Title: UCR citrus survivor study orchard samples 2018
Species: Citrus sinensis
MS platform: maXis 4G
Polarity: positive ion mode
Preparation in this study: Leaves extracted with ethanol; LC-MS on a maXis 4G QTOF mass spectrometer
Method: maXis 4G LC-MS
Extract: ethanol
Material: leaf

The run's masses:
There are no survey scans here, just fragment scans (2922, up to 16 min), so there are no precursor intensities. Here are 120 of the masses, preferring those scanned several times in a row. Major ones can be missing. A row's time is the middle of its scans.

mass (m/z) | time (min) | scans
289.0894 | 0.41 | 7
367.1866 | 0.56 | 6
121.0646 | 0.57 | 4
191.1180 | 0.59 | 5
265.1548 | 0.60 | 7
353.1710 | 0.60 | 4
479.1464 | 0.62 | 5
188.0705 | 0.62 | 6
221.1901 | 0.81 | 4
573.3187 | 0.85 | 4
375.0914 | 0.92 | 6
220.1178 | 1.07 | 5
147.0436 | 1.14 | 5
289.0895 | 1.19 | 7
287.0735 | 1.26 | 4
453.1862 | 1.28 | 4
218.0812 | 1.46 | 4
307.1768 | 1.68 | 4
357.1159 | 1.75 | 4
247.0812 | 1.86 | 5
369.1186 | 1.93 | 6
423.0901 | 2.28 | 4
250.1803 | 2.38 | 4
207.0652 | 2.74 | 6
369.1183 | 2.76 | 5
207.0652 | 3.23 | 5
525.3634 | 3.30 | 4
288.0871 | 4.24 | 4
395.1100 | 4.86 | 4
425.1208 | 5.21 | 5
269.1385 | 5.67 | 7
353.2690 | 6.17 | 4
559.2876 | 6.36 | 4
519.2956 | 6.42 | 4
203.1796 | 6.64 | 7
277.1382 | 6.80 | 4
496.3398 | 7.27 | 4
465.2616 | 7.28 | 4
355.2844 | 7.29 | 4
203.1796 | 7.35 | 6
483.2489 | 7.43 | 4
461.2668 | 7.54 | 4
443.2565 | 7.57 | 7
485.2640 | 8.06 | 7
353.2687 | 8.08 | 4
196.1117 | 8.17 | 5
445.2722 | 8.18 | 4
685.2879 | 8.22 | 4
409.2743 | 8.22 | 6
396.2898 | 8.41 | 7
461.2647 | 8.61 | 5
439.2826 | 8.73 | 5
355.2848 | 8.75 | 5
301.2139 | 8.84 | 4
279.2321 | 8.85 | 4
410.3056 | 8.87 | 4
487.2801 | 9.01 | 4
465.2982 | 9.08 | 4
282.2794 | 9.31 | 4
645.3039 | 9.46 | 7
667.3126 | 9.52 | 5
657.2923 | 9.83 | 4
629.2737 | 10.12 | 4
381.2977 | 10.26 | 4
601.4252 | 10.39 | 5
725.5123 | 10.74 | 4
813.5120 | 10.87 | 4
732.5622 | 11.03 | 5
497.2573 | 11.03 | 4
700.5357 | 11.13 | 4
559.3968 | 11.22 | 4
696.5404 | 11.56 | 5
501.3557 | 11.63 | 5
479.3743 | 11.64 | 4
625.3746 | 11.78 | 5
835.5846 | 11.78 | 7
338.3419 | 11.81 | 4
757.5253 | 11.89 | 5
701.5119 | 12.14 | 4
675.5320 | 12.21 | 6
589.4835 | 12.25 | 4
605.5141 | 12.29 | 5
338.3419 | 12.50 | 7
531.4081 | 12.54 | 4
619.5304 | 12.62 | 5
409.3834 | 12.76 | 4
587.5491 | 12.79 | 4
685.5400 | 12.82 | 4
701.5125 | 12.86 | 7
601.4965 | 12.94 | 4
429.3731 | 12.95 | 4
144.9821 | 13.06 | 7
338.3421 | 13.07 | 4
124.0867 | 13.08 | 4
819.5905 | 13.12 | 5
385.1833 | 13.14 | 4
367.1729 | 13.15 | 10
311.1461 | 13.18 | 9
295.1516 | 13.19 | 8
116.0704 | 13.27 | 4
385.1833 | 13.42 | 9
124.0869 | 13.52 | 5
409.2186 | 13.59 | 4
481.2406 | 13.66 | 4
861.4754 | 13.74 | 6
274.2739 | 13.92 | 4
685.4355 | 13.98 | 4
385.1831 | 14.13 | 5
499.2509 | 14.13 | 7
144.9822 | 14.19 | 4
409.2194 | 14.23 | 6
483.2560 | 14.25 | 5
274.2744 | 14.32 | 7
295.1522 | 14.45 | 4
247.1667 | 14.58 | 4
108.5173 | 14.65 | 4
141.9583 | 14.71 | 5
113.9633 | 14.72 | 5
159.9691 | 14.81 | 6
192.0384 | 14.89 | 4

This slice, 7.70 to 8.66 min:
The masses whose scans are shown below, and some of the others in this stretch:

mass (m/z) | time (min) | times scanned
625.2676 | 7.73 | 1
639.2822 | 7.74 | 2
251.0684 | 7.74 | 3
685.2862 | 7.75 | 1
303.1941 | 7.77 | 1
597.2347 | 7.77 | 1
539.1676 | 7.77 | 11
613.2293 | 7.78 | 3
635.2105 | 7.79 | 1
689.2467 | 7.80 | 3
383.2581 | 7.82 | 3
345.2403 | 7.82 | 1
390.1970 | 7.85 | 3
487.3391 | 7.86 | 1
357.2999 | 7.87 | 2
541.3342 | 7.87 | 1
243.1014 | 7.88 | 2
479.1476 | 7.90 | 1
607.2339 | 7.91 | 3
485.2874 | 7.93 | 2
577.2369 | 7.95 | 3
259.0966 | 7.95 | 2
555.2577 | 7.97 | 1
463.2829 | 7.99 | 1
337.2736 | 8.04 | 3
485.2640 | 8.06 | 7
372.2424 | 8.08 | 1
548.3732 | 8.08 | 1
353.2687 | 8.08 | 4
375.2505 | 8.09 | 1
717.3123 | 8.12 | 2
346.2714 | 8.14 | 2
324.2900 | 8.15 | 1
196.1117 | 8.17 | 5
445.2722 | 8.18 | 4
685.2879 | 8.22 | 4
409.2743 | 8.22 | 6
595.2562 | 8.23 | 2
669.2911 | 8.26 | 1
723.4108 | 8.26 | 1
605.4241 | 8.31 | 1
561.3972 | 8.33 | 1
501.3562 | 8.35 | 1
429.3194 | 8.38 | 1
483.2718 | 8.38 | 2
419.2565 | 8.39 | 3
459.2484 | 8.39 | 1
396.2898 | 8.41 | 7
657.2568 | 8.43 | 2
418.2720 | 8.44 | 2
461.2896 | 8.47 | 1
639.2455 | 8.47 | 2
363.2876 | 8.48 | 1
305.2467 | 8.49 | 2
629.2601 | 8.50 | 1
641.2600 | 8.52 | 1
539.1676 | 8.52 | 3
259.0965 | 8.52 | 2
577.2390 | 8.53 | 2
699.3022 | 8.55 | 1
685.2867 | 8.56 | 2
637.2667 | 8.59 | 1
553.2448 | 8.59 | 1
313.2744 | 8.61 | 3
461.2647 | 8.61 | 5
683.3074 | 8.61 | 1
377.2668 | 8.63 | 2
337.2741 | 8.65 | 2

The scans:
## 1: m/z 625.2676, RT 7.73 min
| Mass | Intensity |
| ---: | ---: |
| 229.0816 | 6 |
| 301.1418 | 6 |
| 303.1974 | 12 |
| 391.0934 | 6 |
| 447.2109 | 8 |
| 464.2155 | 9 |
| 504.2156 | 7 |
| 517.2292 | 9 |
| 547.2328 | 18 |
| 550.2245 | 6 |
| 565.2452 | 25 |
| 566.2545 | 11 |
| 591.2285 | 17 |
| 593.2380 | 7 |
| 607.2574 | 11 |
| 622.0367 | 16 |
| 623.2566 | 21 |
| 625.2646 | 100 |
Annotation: Ion formula probably C35H37N4O7+. This scan alone may not settle the call.

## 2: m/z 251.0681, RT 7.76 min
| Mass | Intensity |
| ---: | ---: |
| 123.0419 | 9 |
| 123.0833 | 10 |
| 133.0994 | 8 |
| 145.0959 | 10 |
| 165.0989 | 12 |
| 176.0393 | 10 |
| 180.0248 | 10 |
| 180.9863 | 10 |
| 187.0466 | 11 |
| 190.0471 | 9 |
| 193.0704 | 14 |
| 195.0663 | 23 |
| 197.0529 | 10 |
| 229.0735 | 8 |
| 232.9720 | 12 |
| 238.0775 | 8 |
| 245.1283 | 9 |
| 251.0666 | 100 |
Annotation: Ion formula probably C14H12NaO3+. This ion alone may not settle the call.

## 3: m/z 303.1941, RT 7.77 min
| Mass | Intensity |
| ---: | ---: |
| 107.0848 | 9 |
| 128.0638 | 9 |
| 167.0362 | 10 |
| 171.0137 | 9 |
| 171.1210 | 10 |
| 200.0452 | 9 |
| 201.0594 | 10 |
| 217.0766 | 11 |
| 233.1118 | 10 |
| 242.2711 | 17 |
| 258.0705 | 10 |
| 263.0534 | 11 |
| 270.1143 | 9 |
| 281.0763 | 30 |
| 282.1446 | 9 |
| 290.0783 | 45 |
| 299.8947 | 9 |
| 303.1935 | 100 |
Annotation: Ion formula probably C17H28NaO3+. This scan alone may not settle the call. Much of the strong signal is not assigned to this ion.

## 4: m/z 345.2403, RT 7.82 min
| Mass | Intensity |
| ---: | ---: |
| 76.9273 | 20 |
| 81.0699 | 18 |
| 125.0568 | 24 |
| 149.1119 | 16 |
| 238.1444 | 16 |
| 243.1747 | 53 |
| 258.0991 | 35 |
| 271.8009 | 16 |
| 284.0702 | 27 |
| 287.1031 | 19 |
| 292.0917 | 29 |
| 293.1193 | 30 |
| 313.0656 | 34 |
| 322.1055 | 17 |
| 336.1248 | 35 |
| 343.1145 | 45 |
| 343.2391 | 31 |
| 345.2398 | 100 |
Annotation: Ion formula probably C20H34NaO3+. This scan alone may not settle the call. Much of the strong signal is not assigned to this ion.

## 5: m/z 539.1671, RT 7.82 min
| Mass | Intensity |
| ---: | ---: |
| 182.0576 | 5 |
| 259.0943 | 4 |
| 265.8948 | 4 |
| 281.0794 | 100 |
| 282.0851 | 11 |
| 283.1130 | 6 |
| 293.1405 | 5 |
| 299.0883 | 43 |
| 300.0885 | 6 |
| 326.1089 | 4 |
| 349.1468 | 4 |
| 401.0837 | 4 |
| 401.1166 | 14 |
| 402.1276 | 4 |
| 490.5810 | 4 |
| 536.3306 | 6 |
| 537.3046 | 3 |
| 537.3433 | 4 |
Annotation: Fragments: 299.0883 C15H16NaO5+, 281.0794 C15H14NaO4+. Ion formula probably C30H28NaO8+.

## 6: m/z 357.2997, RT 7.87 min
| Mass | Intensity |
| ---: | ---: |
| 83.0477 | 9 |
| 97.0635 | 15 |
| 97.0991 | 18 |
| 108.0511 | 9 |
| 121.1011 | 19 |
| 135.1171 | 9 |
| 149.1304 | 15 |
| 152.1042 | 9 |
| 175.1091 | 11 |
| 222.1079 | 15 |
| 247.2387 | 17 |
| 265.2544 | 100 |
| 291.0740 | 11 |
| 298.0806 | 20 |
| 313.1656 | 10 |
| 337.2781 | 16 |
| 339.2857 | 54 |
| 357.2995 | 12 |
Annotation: Fragments: 135.1171 C10H15+, 121.1011 C9H13+. Ion formula C21H41O4+; adduct and structure open.

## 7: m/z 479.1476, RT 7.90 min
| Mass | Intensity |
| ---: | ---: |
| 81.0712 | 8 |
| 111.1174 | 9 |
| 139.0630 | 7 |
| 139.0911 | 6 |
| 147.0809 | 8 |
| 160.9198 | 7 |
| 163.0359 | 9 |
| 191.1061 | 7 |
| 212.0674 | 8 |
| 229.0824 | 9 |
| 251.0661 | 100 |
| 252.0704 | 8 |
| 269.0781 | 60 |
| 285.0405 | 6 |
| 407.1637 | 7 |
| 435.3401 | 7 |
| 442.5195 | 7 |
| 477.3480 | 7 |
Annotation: Ion formula probably C28H24NaO6+. This scan alone may not settle the call.

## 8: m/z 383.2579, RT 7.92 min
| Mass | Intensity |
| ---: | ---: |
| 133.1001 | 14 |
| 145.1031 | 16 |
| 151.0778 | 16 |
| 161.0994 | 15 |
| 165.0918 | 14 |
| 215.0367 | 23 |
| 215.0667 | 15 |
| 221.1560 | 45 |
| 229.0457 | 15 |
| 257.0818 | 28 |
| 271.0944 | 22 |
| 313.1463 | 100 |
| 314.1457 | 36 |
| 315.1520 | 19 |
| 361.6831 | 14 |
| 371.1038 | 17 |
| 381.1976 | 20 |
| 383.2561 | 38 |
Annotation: Ion formula probably C25H35O3+. This scan alone may not settle the call. Much of the strong signal is not assigned to this ion.

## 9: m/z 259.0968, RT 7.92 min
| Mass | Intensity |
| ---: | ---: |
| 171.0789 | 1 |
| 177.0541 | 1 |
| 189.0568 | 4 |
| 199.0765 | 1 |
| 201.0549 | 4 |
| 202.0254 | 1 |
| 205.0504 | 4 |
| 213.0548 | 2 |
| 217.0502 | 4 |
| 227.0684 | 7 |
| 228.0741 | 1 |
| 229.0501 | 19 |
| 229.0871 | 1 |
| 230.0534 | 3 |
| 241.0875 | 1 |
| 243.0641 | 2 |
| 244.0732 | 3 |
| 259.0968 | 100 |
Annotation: Fragment formulas: 229.0501 C13H9O4+, 217.0502 C12H9O4+, 205.0504 C11H9O4+, 201.0549 C12H9O3+. Ion C15H15O4+, likely [M+H]+ of C15H14O4; structure open.
Candidates for C15H14O4 [M+H]+, with the chance of each:
Xanthoxyletin, COc1c2c(cc3oc(=O)ccc13)OC(C)(C)C=C2, p=0.24
5-Methoxyseselin, COc1cc2c(c3oc(=O)ccc13)C=CC(C)(C)O2, p=0.07
other, p=0.69

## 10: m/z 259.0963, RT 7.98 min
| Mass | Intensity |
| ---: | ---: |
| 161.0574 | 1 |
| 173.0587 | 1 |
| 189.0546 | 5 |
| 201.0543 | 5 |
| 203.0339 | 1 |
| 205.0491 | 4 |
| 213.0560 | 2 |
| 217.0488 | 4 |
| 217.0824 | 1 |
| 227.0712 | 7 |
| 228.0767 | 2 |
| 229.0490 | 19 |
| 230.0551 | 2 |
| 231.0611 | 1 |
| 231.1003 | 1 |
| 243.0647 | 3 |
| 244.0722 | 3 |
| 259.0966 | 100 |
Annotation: Peaks explained: 229.0490 C13H9O4+, 201.0543 C12H9O3+, 189.0546 C11H9O3+. Ion C15H15O4+, likely [M+H]+ of C15H14O4; structure open.
Candidates for C15H14O4 [M+H]+, with the chance of each:
Xanthoxyletin, COc1c2c(cc3oc(=O)ccc13)OC(C)(C)C=C2, p=0.24
5-Methoxyseselin, COc1cc2c(c3oc(=O)ccc13)C=CC(C)(C)O2, p=0.07
other, p=0.69

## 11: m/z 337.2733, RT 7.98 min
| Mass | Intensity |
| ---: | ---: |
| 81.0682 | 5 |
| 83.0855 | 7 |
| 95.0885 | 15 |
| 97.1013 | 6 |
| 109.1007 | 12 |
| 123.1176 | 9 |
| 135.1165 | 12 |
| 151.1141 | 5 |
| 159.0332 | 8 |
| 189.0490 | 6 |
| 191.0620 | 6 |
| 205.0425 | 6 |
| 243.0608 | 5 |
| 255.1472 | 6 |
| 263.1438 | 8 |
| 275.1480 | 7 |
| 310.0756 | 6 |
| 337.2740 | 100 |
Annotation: Fragment formulas: 135.1165 C10H15+, 109.1007 C8H13+. Ion formula probably C21H37O3+.

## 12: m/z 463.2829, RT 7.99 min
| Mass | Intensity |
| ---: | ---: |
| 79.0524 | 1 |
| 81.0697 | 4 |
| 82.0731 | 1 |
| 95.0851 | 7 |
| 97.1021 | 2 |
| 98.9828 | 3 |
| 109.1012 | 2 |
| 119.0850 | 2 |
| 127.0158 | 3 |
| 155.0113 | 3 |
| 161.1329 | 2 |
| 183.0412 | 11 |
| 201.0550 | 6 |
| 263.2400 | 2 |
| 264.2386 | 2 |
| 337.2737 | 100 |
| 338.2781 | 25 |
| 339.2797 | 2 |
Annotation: Tentatively CCCCCC=CCC=CCCCCCCCC(=O)OCC(O)COP(=O)(O)OCC or a related isomer (C23H43O7P, [M+H]+).
Candidates for C23H43O7P [M+H]+, with the chance of each:
CCCCCC=CCC=CCCCCCCCC(=O)OCC(O)COP(=O)(O)OCC, p=0.41
CCCCCC=CCC=CCCCCCCCC(=O)OC(CO)COP(=O)(O)OCC (in silico), p=0.05
other, p=0.54

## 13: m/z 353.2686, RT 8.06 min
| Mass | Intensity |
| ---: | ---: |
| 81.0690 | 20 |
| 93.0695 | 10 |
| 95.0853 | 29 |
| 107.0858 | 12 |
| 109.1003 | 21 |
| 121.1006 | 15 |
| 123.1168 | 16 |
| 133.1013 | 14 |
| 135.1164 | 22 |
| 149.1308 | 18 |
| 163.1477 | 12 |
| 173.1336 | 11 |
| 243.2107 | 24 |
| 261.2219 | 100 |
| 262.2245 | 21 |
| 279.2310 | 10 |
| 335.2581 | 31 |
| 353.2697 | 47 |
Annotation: Fragments: 335.2581 C21H35O3+, 261.2219 C18H29O+. Ion C21H37O4+, likely [M+H]+ of C21H36O4; structure open. Likely class: Fatty Acyls.

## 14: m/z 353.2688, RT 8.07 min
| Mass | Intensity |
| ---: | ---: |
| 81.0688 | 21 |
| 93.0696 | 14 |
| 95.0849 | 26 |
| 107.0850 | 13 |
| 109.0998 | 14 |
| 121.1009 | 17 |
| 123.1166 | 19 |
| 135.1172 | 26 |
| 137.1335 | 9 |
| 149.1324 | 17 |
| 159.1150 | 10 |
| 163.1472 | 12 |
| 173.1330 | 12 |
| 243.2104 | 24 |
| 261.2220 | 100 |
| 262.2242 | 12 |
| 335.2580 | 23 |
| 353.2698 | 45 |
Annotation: Fragment formulas: 261.2220 C18H29O+, 95.0849 C7H11+. Ion C21H37O4+, likely [M+H]+ of C21H36O4; structure open.

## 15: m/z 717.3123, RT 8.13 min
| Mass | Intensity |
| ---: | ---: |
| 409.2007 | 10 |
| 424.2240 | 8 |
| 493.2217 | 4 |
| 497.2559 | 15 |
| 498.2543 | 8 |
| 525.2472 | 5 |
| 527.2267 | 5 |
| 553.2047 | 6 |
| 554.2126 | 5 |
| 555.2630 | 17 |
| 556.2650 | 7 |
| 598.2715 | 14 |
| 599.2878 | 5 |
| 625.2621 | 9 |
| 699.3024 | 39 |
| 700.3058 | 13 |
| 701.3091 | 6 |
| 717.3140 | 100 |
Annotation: C36H44F3N4O8+ fits the precursor's mass; [M+H]+ of C36H43F3N4O8. Structure not assigned.

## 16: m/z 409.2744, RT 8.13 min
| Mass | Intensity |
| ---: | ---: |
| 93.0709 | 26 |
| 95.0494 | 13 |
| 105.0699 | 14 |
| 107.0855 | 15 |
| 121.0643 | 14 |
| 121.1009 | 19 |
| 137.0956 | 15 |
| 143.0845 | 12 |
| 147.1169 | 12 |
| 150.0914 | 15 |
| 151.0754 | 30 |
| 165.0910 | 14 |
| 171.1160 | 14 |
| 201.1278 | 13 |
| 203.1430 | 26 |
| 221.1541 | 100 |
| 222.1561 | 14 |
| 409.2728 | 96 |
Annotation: Fragment formulas: 221.1541 C14H21O2+, 203.1430 C14H19O+, 151.0754 C9H11O2+, 137.0956 C9H13O+, 121.1009 C9H13+, 107.0855 C8H11+. Ion formula C27H37O3+; adduct and structure open.

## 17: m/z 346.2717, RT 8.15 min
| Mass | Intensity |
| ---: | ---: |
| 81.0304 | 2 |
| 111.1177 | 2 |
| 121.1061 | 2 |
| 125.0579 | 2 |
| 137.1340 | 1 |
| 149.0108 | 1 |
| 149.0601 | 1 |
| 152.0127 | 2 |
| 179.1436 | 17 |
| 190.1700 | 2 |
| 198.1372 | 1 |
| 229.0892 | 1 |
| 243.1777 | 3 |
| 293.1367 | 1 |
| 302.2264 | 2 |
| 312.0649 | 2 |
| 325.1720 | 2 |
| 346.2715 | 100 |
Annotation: Ion formula C20H37NNaO2+; adduct and structure open. This ion alone may not settle the call.

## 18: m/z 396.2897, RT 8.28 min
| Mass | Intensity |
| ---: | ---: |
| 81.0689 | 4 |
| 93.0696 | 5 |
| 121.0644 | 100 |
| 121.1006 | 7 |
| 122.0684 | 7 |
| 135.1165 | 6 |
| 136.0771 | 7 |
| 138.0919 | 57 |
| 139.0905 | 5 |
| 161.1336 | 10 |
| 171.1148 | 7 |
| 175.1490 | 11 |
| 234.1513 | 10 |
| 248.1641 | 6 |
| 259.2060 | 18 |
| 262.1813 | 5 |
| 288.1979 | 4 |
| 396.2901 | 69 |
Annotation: Peaks explained: 259.2060 C18H27O+, 175.1490 C13H19+, 138.0919 C8H12NO+, 135.1165 C10H15+, 121.1006 C9H13+, 121.0644 C8H9O+. Ion C26H38NO2+, likely [M+H]+ of C26H37NO2; structure open.

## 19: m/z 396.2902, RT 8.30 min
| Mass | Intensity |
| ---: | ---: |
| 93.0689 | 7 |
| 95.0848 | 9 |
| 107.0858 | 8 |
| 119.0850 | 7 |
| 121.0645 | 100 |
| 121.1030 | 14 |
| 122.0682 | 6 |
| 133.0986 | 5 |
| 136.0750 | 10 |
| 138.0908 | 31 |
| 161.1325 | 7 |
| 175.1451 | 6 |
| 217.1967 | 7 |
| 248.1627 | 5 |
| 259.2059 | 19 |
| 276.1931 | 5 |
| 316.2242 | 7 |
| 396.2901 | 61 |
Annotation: Peaks explained: 259.2059 C18H27O+, 138.0908 C8H12NO+, 121.0645 C8H9O+. Ion C26H38NO2+, likely [M+H]+ of C26H37NO2; structure open.

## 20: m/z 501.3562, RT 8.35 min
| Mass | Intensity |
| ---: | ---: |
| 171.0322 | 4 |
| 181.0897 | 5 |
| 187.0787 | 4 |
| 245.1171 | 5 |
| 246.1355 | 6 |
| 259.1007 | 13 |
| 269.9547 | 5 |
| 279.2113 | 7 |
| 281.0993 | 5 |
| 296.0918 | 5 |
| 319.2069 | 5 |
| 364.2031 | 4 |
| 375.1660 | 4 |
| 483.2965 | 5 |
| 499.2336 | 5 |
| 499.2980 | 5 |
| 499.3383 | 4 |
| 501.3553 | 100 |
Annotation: Ion formula probably C31H49O5+. This scan alone may not settle the call.

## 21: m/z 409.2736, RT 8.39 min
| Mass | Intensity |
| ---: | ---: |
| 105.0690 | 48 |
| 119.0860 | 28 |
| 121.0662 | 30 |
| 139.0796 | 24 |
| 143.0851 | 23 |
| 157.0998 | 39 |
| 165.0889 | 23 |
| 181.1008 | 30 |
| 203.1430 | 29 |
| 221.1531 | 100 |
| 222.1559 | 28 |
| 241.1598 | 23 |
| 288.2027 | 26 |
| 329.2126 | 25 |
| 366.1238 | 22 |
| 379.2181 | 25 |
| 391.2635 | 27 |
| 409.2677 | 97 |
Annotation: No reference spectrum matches. No confident formula. Mass differences fit H2O to 391.2635. Small ions: 143.0851 C11H11+, 119.0860 C9H11+.

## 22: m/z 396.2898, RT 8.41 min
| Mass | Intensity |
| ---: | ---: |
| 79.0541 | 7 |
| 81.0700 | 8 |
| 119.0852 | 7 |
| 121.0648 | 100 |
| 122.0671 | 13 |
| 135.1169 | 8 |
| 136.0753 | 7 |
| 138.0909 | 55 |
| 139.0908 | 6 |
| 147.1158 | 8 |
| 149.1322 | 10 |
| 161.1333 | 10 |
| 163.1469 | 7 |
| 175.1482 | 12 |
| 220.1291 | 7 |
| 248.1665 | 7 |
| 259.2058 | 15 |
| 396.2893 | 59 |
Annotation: Assigned ions: 138.0909 C8H12NO+, 121.0648 C8H9O+. Ion formula C26H38NO2+; adduct and structure open.

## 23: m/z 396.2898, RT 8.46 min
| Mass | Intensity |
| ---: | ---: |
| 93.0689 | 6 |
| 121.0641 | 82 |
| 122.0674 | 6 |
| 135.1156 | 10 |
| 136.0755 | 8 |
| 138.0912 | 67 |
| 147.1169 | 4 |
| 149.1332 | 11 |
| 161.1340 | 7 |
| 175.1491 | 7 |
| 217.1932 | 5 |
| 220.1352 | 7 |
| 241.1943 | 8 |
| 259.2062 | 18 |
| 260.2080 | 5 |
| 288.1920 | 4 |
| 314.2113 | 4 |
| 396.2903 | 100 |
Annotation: Ion C26H38NO2+, likely [M+H]+ of C26H37NO2; structure open. Likely class: Phenols.

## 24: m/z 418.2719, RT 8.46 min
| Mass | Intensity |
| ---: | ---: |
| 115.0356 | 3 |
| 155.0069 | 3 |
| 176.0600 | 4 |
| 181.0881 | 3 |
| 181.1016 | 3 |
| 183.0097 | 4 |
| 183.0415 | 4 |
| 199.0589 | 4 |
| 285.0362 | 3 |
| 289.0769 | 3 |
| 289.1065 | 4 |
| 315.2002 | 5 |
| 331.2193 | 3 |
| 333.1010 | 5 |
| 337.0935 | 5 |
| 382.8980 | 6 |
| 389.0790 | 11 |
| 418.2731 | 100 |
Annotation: Comes out with scan 18, and together they fit one molecule, C26H37NO2, as [M+H]+ there and [M+Na]+ here. That would make the ion C26H37NNaO2+.

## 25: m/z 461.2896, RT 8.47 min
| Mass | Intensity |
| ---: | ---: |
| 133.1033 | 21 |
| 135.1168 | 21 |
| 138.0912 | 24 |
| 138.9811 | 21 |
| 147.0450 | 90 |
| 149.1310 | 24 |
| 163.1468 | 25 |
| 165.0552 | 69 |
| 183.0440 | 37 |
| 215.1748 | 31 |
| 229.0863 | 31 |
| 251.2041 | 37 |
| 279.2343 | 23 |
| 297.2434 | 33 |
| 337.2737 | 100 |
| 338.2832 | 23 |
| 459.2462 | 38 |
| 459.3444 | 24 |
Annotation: Assigned ions: 337.2737 C21H37O3+, 165.0552 C9H9O3+, 147.0450 C9H7O2+. Ion formula probably C27H41O6+.

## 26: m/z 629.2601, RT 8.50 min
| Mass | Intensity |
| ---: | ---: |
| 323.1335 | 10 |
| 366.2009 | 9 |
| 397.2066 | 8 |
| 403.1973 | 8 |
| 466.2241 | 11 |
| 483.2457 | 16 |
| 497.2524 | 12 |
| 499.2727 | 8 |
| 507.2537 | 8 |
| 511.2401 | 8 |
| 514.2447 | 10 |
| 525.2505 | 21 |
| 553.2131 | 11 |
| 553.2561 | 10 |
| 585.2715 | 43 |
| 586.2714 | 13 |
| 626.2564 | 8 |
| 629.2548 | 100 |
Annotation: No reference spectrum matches. No confident formula. Mass differences fit CO2 to 585.2715.

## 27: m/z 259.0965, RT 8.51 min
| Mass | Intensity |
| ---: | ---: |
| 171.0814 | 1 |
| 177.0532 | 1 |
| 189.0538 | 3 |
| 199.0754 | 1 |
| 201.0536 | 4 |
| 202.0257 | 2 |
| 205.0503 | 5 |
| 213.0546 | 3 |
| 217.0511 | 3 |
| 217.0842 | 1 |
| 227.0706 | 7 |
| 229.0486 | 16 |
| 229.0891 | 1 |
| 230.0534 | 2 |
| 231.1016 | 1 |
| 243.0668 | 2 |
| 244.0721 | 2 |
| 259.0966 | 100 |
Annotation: Assigned product ions: 229.0486 C13H9O4+, 227.0706 C14H11O3+. Ion formula C15H15O4+; adduct and structure open.

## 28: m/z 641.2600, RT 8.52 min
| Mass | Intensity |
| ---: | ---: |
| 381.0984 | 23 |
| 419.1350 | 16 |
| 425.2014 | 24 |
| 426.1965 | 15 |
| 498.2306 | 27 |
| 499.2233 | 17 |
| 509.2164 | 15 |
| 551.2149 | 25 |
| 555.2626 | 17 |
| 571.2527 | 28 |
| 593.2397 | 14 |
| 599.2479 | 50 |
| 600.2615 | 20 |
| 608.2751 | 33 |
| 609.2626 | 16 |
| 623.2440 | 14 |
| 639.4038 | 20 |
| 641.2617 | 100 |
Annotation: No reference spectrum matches. No confident formula. Mass differences fit C2H2O to 599.2479, C5H8O4 to 509.2164.

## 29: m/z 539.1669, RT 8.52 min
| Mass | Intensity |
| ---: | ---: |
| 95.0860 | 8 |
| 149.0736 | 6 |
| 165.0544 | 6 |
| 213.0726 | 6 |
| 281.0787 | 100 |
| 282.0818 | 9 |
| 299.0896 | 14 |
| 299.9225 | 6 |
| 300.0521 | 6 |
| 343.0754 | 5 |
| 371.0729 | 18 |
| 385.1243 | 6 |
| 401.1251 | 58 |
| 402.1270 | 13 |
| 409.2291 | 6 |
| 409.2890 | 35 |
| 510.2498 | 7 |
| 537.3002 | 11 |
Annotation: Peaks explained: 371.0729 C17H16NaO8+, 281.0787 C15H14NaO4+. Ion formula C30H28NaO8+; adduct and structure open.

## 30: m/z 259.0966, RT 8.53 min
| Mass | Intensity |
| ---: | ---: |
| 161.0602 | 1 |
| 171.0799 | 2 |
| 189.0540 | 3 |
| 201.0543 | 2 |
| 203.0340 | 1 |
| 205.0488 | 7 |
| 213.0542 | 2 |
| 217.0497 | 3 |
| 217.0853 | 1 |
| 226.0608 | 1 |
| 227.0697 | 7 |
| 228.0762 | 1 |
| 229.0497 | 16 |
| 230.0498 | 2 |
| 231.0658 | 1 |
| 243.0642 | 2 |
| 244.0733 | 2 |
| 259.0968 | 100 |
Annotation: Ion formula C15H15O4+; adduct and structure open. Likely class: Coumarins and derivatives.

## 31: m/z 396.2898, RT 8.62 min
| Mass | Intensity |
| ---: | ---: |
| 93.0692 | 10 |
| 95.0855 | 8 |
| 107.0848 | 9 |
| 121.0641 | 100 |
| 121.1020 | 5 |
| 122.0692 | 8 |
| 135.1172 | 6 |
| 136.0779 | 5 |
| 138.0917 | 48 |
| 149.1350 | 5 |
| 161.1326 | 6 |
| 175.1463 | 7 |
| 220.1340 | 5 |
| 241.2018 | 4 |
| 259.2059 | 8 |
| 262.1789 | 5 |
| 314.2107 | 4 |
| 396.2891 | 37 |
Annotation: Assigned product ions: 138.0917 C8H12NO+, 121.0641 C8H9O+. Ion C26H38NO2+, likely [M+H]+ of C26H37NO2; structure open.

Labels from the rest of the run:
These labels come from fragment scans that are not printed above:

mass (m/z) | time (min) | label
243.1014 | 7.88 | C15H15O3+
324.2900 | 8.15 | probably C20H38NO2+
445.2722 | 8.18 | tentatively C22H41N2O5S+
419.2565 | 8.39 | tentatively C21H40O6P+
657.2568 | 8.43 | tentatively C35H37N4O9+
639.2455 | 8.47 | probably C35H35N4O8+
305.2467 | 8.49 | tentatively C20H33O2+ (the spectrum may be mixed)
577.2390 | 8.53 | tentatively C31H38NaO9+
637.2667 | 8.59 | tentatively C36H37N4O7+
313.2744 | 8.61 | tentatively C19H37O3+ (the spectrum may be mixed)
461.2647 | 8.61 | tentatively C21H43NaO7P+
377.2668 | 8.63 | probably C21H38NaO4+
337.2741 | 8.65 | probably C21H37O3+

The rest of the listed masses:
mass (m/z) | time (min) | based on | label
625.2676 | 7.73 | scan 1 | tentatively C35H37N4O7+
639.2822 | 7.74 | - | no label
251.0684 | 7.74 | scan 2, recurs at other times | tentatively C14H12NaO3+ (perhaps background, or a peak's tail)
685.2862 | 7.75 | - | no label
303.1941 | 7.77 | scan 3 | tentatively C17H28NaO3+ (the spectrum may be mixed)
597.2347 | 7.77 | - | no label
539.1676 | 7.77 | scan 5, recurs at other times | tentatively C30H28NaO8+ (perhaps background, or a peak's tail)
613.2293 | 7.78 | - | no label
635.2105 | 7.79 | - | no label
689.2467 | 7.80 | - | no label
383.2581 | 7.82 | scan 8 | tentatively C25H35O3+ (the spectrum may be mixed)
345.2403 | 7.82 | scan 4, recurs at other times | tentatively C20H34NaO3+ (the spectrum may be mixed) (perhaps background, or a peak's tail)
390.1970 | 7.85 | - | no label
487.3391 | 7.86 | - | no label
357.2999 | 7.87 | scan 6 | probably C21H41O4+
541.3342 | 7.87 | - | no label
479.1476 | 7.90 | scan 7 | tentatively C28H24NaO6+
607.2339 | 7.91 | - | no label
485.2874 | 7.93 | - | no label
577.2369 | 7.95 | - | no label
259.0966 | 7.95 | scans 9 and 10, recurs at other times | probably C15H14O4 [M+H]+ (perhaps background, or a peak's tail)
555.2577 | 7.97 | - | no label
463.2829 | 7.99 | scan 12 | tentatively CCCCCC=CCC=CCCCCCCCC(=O)OCC(O)COP(=O)(O)OCC or an isomer, C23H43O7P [M+H]+
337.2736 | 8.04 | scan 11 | tentatively C21H37O3+
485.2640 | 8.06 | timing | probably [M+Na]+ of the molecule that gives 463.2829 (tentatively CCCCCC=CCC=CCCCCCCCC(=O)OCC(O)COP(=O)(O)OCC or an isomer)
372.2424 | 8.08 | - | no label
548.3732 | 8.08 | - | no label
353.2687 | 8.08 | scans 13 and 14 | probably C21H36O4 [M+H]+
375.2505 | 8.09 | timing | probably [M+Na]+ of the molecule that gives 353.2687 (C21H36O4)
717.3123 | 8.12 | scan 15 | probably C36H43F3N4O8 [M+H]+
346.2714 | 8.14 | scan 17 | probably C20H37NNaO2+
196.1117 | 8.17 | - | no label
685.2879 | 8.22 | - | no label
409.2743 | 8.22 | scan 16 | C27H37O3+
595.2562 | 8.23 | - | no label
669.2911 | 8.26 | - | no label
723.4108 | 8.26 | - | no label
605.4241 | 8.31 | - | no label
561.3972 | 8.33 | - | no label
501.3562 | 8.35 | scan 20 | tentatively C31H49O5+
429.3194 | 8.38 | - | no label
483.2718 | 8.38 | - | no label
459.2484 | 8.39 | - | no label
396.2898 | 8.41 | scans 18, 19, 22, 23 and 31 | probably C26H37NO2 [M+H]+
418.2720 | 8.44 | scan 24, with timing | probably [M+Na]+ of the molecule that gives 396.2898 (C26H37NO2)
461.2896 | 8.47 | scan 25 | tentatively C27H41O6+
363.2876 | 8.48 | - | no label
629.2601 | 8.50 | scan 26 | no label
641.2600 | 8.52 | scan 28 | no label
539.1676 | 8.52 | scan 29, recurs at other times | C30H28NaO8+ (perhaps background, or a peak's tail)
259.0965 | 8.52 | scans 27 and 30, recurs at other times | C15H15O4+ (perhaps background, or a peak's tail)
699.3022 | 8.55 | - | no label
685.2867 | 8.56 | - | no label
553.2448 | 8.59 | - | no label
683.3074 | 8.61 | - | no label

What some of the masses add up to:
- At 7.99 min, 2 masses probably come from one molecule, tentatively CCCCCC=CCC=CCCCCCCCC(=O)OCC(O)COP(=O)(O)OCC or an isomer (C23H43O7P): 463.2829 [M+H]+ and 485.2640 [M+Na]+.
- At 8.08 min, 2 masses probably come from one molecule, C21H36O4: 353.2687 [M+H]+ and 375.2505 [M+Na]+.
- At 8.41 min, 2 masses probably come from one molecule, C26H37NO2: 396.2898 [M+H]+ and 418.2720 [M+Na]+.